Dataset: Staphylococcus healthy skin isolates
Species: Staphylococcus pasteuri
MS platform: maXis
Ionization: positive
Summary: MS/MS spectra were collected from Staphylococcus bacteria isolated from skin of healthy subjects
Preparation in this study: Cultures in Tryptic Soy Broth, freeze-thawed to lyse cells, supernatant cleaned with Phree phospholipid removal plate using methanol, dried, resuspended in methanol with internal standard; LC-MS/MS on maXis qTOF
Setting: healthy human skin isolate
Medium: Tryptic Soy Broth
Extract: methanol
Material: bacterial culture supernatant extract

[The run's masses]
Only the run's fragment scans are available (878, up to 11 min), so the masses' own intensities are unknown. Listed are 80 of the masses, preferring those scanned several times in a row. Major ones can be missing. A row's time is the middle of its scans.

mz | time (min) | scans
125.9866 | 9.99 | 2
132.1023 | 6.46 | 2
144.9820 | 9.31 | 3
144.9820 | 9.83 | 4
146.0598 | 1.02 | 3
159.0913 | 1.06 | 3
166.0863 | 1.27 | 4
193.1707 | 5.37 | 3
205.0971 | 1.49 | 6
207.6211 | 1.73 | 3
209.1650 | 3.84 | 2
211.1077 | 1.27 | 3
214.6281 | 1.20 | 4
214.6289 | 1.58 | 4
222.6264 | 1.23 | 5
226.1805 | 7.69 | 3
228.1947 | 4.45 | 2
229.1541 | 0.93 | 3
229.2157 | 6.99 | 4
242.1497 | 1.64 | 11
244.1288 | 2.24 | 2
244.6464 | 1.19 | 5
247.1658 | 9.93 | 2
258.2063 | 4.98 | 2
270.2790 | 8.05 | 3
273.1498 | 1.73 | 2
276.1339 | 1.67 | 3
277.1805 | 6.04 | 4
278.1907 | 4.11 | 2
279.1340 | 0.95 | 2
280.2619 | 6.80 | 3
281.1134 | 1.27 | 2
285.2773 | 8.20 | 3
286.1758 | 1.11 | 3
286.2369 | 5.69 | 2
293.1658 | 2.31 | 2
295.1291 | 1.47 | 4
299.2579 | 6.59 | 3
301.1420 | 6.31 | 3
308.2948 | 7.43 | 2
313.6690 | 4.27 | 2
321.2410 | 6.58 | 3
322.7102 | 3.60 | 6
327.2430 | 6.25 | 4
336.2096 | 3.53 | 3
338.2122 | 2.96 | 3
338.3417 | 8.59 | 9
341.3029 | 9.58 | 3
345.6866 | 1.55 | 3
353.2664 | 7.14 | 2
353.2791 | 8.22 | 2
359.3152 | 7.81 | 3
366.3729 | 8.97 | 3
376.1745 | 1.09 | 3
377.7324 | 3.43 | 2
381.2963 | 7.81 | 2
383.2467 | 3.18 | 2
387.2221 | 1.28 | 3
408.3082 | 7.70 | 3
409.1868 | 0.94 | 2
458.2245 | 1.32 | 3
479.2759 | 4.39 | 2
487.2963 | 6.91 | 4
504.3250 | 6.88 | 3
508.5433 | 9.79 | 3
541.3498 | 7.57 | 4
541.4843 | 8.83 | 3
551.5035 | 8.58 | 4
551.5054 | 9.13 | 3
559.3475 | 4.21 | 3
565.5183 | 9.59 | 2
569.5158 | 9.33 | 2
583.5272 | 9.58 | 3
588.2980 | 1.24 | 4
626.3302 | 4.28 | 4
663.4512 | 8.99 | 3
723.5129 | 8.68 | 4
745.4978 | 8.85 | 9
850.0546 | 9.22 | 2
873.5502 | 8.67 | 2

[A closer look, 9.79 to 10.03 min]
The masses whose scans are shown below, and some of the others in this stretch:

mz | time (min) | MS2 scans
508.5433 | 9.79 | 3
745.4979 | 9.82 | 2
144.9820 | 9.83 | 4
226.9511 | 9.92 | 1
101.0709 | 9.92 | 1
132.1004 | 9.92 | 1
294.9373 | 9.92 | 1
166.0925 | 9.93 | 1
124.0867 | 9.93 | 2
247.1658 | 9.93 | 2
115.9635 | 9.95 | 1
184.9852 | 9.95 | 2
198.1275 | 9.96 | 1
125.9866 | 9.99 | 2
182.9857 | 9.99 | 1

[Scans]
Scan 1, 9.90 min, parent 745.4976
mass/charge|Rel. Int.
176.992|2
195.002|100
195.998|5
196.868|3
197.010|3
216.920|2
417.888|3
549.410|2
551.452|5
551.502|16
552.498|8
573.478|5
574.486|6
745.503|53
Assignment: Likely formula C38H75O10P ([M+Na]+, ion C38H75NaO10P+). Estimated probability 0.88. Class: Glycerophospholipids.
Peaks: 745.503: C38H75NaO10P+ (precursor) | 195.002: C3H9NaO6P+

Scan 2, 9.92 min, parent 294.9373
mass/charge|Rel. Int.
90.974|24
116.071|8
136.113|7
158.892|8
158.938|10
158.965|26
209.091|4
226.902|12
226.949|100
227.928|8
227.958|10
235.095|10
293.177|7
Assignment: Likely salt cluster ion. Estimated probability 0.96.

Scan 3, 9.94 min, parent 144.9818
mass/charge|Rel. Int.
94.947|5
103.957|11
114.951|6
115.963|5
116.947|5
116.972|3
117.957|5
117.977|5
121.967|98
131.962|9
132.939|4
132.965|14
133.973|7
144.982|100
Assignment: Likely inorganic or metal-containing ion. Estimated probability 0.80.

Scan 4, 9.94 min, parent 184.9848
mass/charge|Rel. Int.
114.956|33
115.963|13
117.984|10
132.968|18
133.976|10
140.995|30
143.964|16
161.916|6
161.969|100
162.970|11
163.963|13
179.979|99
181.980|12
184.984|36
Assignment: Likely inorganic or metal-containing ion. Estimated probability 0.80.

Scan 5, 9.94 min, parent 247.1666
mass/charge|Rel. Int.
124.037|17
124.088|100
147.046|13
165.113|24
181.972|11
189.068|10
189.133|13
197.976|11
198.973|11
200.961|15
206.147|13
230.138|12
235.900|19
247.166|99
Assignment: Best ion formula, uncertain: C12H19N6+. A better scan would help confirm this. Estimated probability 0.90.
Peaks: 247.166: C12H19N6+ (precursor) | 230.138: C12H16N5+ (NH3 lost) | 165.113: C8H13N4+ (C4H6N2 lost) | 124.088: C6H10N3+ (C6H9N3 lost)

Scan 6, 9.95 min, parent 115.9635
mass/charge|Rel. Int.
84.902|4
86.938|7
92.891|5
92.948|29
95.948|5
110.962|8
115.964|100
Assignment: Likely inorganic or metal-containing ion. Estimated probability 0.80.

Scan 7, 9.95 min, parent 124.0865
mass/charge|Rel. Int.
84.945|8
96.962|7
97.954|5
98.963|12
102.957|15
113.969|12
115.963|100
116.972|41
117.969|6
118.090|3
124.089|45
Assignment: Best ion formula, uncertain: C6H10N3+. Some main peaks are unassigned, so the spectrum may be mixed.

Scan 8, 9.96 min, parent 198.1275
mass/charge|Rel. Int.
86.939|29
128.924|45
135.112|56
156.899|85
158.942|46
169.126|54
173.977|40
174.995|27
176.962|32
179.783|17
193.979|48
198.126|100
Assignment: Best ion formula, uncertain: C14H16N+. A better scan would help confirm this.

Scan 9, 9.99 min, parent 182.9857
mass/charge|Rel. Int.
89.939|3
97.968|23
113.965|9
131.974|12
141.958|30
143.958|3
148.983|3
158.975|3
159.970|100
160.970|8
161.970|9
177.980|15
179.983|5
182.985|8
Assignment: Likely inorganic or metal-containing ion. Estimated probability 0.80.

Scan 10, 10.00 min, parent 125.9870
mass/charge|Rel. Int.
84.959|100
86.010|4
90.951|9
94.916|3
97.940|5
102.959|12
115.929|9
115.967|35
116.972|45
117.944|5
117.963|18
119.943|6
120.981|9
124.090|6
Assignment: Likely inorganic or metal-containing ion. Estimated probability 0.80.

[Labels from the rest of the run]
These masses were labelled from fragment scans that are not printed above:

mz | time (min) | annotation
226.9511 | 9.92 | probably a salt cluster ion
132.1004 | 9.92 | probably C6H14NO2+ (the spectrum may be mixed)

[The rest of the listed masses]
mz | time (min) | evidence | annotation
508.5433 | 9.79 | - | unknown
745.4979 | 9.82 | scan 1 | probably C38H75O10P [M+Na]+
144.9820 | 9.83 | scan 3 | probably an inorganic or metal-containing ion
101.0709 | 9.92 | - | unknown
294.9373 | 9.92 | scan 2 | probably a salt cluster ion
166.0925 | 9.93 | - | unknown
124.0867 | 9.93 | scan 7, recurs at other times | tentatively C6H10N3+ (the spectrum may be mixed) (perhaps background, or a peak's tail)
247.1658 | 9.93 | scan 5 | tentatively C12H19N6+
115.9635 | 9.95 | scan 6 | probably an inorganic or metal-containing ion
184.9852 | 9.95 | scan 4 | probably an inorganic or metal-containing ion
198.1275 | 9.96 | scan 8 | tentatively C14H16N+
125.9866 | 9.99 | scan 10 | probably an inorganic or metal-containing ion
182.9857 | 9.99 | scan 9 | probably an inorganic or metal-containing ion